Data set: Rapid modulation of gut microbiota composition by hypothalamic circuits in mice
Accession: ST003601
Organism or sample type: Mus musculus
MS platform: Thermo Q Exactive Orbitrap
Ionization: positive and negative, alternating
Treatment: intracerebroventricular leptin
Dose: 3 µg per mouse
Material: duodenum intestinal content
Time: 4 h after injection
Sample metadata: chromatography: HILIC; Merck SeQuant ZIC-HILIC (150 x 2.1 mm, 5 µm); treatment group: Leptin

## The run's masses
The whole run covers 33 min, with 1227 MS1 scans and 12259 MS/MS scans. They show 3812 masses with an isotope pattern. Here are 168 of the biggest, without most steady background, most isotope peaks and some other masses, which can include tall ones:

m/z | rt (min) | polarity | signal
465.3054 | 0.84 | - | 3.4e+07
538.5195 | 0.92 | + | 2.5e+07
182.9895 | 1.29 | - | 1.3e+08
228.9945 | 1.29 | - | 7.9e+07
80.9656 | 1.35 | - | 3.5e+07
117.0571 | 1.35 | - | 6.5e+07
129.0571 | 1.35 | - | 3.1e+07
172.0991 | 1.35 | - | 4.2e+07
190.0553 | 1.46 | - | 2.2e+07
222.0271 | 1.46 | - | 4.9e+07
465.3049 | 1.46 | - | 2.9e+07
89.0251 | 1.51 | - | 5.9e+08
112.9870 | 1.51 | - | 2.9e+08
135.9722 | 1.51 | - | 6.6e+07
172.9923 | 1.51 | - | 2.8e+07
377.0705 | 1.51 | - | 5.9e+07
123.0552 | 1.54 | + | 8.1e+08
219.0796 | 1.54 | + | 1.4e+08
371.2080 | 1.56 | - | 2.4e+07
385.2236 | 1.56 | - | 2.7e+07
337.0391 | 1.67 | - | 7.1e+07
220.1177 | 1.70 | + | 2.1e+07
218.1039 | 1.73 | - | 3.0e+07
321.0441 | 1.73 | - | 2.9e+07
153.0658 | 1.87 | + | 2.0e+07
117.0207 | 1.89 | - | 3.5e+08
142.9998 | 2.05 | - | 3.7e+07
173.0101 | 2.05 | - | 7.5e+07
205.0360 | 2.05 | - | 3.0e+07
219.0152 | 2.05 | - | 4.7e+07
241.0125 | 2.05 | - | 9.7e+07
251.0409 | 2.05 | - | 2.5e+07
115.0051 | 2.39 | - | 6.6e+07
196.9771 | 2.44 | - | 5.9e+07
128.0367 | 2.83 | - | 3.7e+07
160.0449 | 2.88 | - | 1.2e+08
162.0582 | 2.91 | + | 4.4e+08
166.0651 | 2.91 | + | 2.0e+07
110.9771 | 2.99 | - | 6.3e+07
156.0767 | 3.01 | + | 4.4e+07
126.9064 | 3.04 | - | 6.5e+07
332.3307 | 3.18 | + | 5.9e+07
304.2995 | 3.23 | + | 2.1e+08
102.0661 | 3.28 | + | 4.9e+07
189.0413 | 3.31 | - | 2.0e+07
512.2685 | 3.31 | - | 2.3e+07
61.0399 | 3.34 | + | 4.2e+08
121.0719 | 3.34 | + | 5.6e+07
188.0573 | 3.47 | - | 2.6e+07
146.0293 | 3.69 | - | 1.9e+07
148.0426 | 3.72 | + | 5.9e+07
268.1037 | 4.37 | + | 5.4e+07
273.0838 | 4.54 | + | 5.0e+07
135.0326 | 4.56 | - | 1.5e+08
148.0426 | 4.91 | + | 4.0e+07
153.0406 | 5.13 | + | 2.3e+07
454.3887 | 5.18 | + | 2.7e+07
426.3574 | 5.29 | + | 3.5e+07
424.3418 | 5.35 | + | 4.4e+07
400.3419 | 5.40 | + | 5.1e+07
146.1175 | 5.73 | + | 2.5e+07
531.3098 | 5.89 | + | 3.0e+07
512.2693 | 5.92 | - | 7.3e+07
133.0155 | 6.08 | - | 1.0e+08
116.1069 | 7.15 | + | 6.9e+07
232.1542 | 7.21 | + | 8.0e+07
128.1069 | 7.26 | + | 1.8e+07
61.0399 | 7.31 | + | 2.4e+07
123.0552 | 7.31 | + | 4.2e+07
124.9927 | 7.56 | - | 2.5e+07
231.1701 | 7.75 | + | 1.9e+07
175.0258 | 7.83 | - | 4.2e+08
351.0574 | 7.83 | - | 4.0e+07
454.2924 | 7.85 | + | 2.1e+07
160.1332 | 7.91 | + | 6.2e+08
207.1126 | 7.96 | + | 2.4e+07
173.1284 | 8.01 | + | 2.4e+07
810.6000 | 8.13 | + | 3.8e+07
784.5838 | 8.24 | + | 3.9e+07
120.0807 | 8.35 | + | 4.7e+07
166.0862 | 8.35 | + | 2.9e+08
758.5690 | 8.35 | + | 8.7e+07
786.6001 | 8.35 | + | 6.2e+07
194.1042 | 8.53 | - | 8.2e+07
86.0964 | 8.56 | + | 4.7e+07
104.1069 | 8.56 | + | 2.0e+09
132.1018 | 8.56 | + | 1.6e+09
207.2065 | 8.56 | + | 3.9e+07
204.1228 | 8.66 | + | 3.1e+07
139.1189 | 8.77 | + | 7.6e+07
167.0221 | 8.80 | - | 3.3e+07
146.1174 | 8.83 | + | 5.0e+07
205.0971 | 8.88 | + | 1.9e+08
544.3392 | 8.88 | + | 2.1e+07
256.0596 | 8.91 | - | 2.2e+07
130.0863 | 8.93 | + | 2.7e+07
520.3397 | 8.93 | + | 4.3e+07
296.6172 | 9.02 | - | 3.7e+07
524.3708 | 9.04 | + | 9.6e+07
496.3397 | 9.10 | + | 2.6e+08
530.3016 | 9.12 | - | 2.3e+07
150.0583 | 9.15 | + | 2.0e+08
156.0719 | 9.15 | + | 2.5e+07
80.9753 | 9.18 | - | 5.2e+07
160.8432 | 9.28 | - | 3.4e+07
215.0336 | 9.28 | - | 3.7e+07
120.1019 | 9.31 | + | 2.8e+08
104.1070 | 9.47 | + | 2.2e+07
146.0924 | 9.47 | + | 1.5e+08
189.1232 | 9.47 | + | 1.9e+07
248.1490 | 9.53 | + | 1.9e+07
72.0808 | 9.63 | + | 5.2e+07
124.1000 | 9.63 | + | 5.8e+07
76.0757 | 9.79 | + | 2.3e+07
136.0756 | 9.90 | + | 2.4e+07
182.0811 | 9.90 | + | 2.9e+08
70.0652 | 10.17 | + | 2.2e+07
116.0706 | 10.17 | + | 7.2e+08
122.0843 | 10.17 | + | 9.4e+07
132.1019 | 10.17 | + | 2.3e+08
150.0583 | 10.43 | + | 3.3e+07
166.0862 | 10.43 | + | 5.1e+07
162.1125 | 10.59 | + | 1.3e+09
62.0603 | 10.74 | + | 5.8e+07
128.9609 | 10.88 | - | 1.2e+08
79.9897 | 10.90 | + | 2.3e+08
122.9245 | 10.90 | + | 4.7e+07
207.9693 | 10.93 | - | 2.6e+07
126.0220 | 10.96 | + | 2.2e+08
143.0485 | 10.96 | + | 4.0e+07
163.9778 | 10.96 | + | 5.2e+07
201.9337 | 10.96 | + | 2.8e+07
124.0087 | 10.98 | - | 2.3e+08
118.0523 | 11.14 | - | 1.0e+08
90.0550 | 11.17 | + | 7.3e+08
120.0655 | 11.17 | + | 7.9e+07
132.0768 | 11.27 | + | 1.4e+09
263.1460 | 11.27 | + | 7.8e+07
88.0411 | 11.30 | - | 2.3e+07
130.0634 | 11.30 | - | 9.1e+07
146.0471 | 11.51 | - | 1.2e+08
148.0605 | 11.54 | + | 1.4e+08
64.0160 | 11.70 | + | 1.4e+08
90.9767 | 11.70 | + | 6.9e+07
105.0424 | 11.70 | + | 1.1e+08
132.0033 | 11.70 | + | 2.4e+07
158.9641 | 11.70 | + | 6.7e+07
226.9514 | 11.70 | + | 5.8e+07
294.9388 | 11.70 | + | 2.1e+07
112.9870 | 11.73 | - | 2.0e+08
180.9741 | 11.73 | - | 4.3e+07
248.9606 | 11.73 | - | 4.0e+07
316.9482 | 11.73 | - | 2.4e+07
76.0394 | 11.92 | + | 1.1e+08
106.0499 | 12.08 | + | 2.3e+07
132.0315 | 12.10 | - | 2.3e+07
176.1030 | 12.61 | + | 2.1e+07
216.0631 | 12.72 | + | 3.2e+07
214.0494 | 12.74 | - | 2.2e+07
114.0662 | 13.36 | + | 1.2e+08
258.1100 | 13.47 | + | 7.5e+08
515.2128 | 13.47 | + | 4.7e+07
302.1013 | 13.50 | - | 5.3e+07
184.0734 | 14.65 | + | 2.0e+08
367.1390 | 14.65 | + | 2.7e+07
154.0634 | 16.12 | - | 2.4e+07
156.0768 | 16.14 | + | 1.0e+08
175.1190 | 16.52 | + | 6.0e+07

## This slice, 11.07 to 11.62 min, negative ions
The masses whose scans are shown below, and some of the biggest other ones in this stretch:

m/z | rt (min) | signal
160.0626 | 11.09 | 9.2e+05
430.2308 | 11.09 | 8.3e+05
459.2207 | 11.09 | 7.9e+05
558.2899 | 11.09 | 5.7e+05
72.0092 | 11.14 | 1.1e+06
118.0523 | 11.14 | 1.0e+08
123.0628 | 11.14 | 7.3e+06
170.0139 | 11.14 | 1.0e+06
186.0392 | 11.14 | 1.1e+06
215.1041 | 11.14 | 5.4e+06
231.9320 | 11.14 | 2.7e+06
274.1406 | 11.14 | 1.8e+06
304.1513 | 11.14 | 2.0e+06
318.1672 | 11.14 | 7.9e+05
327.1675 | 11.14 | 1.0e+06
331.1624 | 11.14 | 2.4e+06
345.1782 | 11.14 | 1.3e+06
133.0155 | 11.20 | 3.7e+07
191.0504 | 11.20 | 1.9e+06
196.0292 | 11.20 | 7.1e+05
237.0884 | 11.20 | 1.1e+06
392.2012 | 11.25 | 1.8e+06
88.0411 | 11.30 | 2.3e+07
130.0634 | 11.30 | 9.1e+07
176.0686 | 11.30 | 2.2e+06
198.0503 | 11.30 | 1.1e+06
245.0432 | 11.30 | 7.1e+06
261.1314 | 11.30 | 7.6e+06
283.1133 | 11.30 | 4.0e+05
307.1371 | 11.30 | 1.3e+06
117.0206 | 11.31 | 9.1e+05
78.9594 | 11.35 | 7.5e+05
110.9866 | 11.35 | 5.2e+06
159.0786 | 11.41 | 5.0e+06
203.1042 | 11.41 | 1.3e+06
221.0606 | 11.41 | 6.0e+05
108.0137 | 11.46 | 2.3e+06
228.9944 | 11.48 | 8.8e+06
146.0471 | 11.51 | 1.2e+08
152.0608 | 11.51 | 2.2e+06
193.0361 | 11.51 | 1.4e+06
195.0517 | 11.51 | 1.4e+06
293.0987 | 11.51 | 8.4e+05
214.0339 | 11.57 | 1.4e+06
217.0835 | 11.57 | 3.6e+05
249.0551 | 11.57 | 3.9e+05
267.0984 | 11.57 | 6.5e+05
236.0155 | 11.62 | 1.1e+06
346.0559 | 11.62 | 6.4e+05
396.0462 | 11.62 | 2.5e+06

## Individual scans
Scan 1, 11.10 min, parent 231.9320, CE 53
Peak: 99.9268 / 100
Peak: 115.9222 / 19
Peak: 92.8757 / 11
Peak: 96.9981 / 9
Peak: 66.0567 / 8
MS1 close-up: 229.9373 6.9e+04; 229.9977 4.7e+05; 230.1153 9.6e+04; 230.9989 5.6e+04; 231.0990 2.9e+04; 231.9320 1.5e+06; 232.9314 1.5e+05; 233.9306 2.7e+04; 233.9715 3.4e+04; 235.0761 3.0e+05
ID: Reads as inorganic or metal-containing ion.

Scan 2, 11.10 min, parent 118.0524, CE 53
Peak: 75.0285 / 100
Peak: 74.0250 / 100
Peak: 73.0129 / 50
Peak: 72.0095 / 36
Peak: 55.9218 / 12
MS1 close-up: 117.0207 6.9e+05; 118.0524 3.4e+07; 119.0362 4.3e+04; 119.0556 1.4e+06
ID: Losses from the precursor: C2H6O to 72.0095. Low-mass fragments fit 74.0250 C2H4NO2-, 72.0095 C2H2NO2-.

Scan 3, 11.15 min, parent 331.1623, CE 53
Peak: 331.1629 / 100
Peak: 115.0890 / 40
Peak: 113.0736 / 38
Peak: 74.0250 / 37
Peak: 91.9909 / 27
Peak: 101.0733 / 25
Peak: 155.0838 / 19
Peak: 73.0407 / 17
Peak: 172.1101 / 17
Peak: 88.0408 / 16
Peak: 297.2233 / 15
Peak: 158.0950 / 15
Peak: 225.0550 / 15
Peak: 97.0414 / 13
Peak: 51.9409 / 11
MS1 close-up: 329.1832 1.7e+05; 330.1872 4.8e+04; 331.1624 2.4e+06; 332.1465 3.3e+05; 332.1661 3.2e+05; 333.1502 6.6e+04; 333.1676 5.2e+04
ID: Likely formula C13H24N4O6 ([M-H]-, ion C13H23N4O6-).

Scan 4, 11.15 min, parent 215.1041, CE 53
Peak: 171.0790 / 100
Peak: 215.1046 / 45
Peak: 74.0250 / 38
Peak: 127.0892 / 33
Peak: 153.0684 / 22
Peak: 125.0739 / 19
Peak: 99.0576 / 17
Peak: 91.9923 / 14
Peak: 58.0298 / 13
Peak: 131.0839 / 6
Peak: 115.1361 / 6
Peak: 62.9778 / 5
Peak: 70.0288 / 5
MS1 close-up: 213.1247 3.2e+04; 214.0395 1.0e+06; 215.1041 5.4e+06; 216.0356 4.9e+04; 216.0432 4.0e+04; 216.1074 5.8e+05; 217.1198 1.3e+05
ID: Low-mass fragments fit 74.0250 C2H4NO2-, 58.0298 C2H4NO-.

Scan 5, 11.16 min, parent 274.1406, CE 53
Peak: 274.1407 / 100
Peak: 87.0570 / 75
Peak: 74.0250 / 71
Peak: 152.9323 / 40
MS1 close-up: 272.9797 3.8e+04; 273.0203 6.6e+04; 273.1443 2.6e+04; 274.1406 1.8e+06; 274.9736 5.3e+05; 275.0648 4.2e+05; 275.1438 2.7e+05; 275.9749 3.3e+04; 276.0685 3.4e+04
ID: Ion formula probably C11H20N3O5-.
Peak assignments:
m/z 274.1407 C11H20N3O5- precursor
m/z 87.0570 C3H7N2O- (loss of C8H13NO4)
m/z 74.0250 C2H4NO2-

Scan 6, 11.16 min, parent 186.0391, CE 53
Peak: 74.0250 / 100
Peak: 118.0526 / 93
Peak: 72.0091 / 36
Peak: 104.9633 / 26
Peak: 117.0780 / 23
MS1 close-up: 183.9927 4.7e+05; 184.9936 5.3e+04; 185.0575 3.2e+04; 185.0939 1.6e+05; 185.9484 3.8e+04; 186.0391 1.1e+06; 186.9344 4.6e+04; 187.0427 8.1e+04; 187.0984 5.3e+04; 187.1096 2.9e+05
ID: Low-mass fragments fit 74.0250 C2H4NO2-, 72.0091 C2H2NO2-.

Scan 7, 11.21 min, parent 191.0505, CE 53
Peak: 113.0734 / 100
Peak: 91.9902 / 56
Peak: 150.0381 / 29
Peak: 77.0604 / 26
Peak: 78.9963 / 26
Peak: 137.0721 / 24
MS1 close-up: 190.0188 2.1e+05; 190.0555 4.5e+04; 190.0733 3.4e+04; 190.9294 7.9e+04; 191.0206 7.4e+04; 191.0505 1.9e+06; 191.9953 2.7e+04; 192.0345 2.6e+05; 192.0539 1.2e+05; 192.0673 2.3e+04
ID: Low-mass fragments fit 77.0604 C3H9O2-.

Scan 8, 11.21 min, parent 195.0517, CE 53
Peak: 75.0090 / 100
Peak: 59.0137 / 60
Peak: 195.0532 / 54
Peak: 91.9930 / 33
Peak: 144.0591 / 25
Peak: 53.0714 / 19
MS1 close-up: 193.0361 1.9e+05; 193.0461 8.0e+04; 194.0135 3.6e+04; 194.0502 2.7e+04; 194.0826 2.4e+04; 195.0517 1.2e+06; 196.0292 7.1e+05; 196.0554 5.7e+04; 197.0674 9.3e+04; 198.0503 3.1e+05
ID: Low-mass fragments fit 75.0090 C2H3O3-, 59.0137 C2H3O2-.

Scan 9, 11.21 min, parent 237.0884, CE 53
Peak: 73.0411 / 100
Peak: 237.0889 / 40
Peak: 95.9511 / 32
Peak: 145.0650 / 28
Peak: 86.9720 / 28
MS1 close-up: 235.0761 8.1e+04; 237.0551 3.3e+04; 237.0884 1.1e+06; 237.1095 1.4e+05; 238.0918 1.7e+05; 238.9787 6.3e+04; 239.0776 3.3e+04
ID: Likely Gly-Tyr, NCC(=O)NC(Cc1ccc(O)cc1)C(=O)O or a close isomer (C11H14N2O4, [M-H]-). Likely class: Carboxylic acids and derivatives. This scan alone may not settle the call.
Peak assignments:
m/z 237.0889 C11H13N2O4- precursor
m/z 73.0411 C2H5N2O- (loss of C9H8O3)

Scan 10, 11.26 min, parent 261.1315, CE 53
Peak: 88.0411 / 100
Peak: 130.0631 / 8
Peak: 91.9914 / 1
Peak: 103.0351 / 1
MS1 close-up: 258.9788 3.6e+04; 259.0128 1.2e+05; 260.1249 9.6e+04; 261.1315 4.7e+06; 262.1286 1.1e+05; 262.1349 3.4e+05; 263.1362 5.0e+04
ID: Ion formula probably C8H17N6O4-. Likely class: Carboxylic acids and derivatives.
Peak assignments:
m/z 130.0631 C4H8N3O2- (loss of C4H9N3O2)
m/z 88.0411 C3H6NO2- (loss of C5H11N5O2)

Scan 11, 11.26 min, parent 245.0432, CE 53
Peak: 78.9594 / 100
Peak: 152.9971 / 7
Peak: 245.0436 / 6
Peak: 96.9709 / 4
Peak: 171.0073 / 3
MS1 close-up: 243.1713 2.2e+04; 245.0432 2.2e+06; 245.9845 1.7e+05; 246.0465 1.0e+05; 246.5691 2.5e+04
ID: Tentatively glycero-3-phospho-(1'-glycerol), O=P(O)(OCC(O)CO)OCC(O)CO (C6H15O8P, [M-H]-).
Peak assignments:
m/z 245.0436 C6H14O8P- precursor
m/z 78.9594 O3P- (loss of C6H14O5)
Ranked candidates for C6H15O8P [M-H]-:
0.57 glycero-3-phospho-(1'-glycerol), O=P(O)(OCC(O)CO)OCC(O)CO
0.08 bis(1,3-dihydroxypropan-2-yl) hydrogen phosphate, O=P(O)(OC(CO)CO)OC(CO)CO
0.35 other

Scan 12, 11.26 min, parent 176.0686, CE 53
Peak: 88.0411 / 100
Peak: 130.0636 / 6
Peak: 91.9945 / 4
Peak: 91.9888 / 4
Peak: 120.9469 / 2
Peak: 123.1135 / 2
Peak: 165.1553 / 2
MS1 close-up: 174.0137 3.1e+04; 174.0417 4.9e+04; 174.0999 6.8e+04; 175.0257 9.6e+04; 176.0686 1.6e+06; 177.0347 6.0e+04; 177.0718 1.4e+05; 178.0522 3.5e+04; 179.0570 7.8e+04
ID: Ion formula probably C5H10N3O4-.
Peak assignments:
m/z 88.0411 C3H6NO2- (loss of C2H4N2O2)

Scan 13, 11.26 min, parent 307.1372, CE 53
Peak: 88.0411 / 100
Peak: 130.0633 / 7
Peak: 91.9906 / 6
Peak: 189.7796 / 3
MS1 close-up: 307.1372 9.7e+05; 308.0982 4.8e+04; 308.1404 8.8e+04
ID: Appears at about the same time as scan 10, and the two masses fit one molecule, C8H18N6O4, as [M-H]- there and [M+HCOO]- here. That would make the ion C9H19N6O6-.
Peak assignments:
m/z 88.0411 C3H6NO2-

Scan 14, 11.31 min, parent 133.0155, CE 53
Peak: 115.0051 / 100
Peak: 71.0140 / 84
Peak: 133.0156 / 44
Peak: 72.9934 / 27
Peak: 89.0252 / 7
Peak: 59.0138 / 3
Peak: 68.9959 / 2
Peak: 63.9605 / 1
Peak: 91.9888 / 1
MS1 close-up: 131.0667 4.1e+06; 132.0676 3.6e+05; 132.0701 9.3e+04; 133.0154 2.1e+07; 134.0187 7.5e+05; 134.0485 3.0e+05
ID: Ion formula probably C5HN4O-. This scan alone may not settle the call.

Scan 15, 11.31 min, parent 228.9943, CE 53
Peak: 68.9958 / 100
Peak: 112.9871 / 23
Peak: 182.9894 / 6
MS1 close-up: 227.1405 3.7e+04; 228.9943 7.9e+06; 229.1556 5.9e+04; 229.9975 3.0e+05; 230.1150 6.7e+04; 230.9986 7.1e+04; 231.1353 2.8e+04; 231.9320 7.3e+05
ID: Ion formula probably C4H3F6O4-.
Peak assignments:
m/z 182.9894 C3HF6O2- (loss of CH2O2)
m/z 68.9958 CF3- (loss of C3H3F3O4)

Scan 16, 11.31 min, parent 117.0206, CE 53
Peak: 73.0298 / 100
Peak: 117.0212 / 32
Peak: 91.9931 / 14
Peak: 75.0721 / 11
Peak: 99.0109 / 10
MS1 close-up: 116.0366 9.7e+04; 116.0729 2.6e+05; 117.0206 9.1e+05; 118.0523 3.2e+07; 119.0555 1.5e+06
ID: Ion formula probably C5HN4-. This ion alone may not settle the call.

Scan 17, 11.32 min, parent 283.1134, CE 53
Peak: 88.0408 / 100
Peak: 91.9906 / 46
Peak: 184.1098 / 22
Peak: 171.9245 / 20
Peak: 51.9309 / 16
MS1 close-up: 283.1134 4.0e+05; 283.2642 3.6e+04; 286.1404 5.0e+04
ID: Comes out with scan 10, and the two masses fit one molecule, C8H18N6O4, as [M-H]- there and [M+Na-2H]- here. The ion is then C8H16N6NaO4-.
Peak assignments:
m/z 88.0408 C3H6NO2- (loss of C5H10N5NaO2)

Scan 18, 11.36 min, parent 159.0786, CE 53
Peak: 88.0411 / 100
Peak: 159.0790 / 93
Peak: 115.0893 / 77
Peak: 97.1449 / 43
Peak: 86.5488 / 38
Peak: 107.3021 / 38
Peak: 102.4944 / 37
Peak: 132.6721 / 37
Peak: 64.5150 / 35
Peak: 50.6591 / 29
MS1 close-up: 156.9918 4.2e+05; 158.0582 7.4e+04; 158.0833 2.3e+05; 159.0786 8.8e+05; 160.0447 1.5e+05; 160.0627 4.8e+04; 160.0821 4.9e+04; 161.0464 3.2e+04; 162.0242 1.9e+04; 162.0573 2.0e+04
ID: Ion formula probably C6H11N2O3-.

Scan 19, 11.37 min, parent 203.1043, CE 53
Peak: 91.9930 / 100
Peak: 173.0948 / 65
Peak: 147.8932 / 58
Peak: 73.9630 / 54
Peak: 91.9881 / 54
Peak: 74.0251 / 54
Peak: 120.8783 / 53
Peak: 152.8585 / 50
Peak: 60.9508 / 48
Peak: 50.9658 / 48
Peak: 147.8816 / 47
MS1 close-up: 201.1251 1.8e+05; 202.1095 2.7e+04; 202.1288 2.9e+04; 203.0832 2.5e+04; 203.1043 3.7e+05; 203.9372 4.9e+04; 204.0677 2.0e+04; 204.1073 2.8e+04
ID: Ion formula probably C8H15N2O4-. This scan alone may not settle the call. Some main peaks are unassigned, so the spectrum may be mixed.

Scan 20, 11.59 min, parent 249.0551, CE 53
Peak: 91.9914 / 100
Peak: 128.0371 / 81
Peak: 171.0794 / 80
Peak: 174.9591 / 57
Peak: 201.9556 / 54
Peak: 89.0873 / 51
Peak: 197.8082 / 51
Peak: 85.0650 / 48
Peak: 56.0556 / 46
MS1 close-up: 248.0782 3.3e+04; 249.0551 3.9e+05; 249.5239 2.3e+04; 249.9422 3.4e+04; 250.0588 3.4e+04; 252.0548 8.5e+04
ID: Tentatively gamma-Glutamylcysteine, NC(CCC(=O)NC(CS)C(=O)O)C(=O)O (C8H14N2O5S, [M-H]-).

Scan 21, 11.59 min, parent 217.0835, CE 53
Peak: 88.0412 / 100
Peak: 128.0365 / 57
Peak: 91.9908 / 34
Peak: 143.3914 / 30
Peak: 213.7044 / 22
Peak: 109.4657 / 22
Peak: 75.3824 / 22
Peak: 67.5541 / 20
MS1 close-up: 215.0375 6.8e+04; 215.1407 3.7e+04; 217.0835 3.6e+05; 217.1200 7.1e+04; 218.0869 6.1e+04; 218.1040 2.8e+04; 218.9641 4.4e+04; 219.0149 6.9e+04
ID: Ion formula probably C8H13N2O5-.

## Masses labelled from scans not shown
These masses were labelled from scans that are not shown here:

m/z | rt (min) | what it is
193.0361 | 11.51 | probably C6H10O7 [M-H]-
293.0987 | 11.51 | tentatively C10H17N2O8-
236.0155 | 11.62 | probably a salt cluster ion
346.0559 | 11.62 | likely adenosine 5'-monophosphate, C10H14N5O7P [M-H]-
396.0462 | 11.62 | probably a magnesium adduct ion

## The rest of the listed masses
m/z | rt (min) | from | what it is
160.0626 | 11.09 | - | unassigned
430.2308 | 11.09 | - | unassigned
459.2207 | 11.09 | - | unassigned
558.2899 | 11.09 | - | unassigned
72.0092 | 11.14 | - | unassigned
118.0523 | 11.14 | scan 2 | unassigned
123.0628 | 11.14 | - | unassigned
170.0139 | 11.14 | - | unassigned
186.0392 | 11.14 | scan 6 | unassigned
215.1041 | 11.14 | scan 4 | unassigned
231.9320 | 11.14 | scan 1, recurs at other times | probably an inorganic or metal-containing ion (perhaps background, or a peak's tail)
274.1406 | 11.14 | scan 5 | tentatively C11H20N3O5-
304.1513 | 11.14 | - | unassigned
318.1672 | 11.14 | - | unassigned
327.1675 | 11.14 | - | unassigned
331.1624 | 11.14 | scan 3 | probably C13H24N4O6 [M-H]-
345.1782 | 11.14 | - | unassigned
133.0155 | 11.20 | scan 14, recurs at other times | tentatively C5HN4O- (perhaps background, or a peak's tail)
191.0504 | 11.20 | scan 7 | unassigned
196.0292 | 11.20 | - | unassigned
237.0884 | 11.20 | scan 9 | likely Gly-Tyr or an isomer, C11H14N2O4 [M-H]-
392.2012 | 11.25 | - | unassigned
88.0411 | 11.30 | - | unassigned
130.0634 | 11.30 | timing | probably [M-H]- of the molecule that gives 176.0686 (tentatively C4H9N3O2)
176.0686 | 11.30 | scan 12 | tentatively C5H10N3O4-, which with 130.0634 and 198.0503 fits [M+HCOO]- of C4H9N3O2
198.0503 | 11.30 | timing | probably [M-H+HCOONa]- of the molecule that gives 176.0686 (tentatively C4H9N3O2)
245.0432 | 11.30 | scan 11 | tentatively glycero-3-phospho-(1'-glycerol), C6H15O8P [M-H]-
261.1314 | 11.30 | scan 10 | tentatively C8H17N6O4-, which with 307.1371 and 283.1133 fits [M-H]- of C8H18N6O4
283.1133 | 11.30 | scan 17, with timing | probably [M+Na-2H]- of the molecule that gives 261.1314 (tentatively C8H18N6O4)
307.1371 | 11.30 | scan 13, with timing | probably [M+HCOO]- of the molecule that gives 261.1314 (tentatively C8H18N6O4)
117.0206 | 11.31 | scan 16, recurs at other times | tentatively C5HN4- (perhaps background, or a peak's tail)
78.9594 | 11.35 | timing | probably an in-source fragment of the molecule that gives 245.0432 (tentatively glycero-3-phospho-(1'-glycerol))
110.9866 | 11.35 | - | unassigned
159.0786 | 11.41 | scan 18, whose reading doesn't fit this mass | unassigned
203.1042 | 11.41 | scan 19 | tentatively C8H15N2O4- (the spectrum may be mixed)
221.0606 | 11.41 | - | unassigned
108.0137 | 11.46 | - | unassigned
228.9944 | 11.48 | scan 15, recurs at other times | tentatively C4H3F6O4- (perhaps background, or a peak's tail)
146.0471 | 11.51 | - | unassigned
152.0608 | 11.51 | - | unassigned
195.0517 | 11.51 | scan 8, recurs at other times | unassigned (perhaps background, or a peak's tail)
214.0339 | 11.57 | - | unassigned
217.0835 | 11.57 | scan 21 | tentatively C8H13N2O5-
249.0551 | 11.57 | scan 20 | tentatively gamma-Glutamylcysteine, C8H14N2O5S [M-H]-
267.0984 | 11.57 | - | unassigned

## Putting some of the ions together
- At 11.30 min, 2 masses probably come from one molecule, tentatively glycero-3-phospho-(1'-glycerol) (C6H15O8P): 245.0432 [M-H]- and 78.9594 fragment.
- At 11.30 min, 3 masses probably come from one molecule, C8H18N6O4: 261.1314 [M-H]-, 307.1371 [M+HCOO]- and 283.1133 [M+Na-2H]-.
- At 11.30 min, 3 masses probably come from one molecule, C4H9N3O2: 176.0686 [M+HCOO]-, 130.0634 [M-H]- and 198.0503 [M-H+HCOONa]-.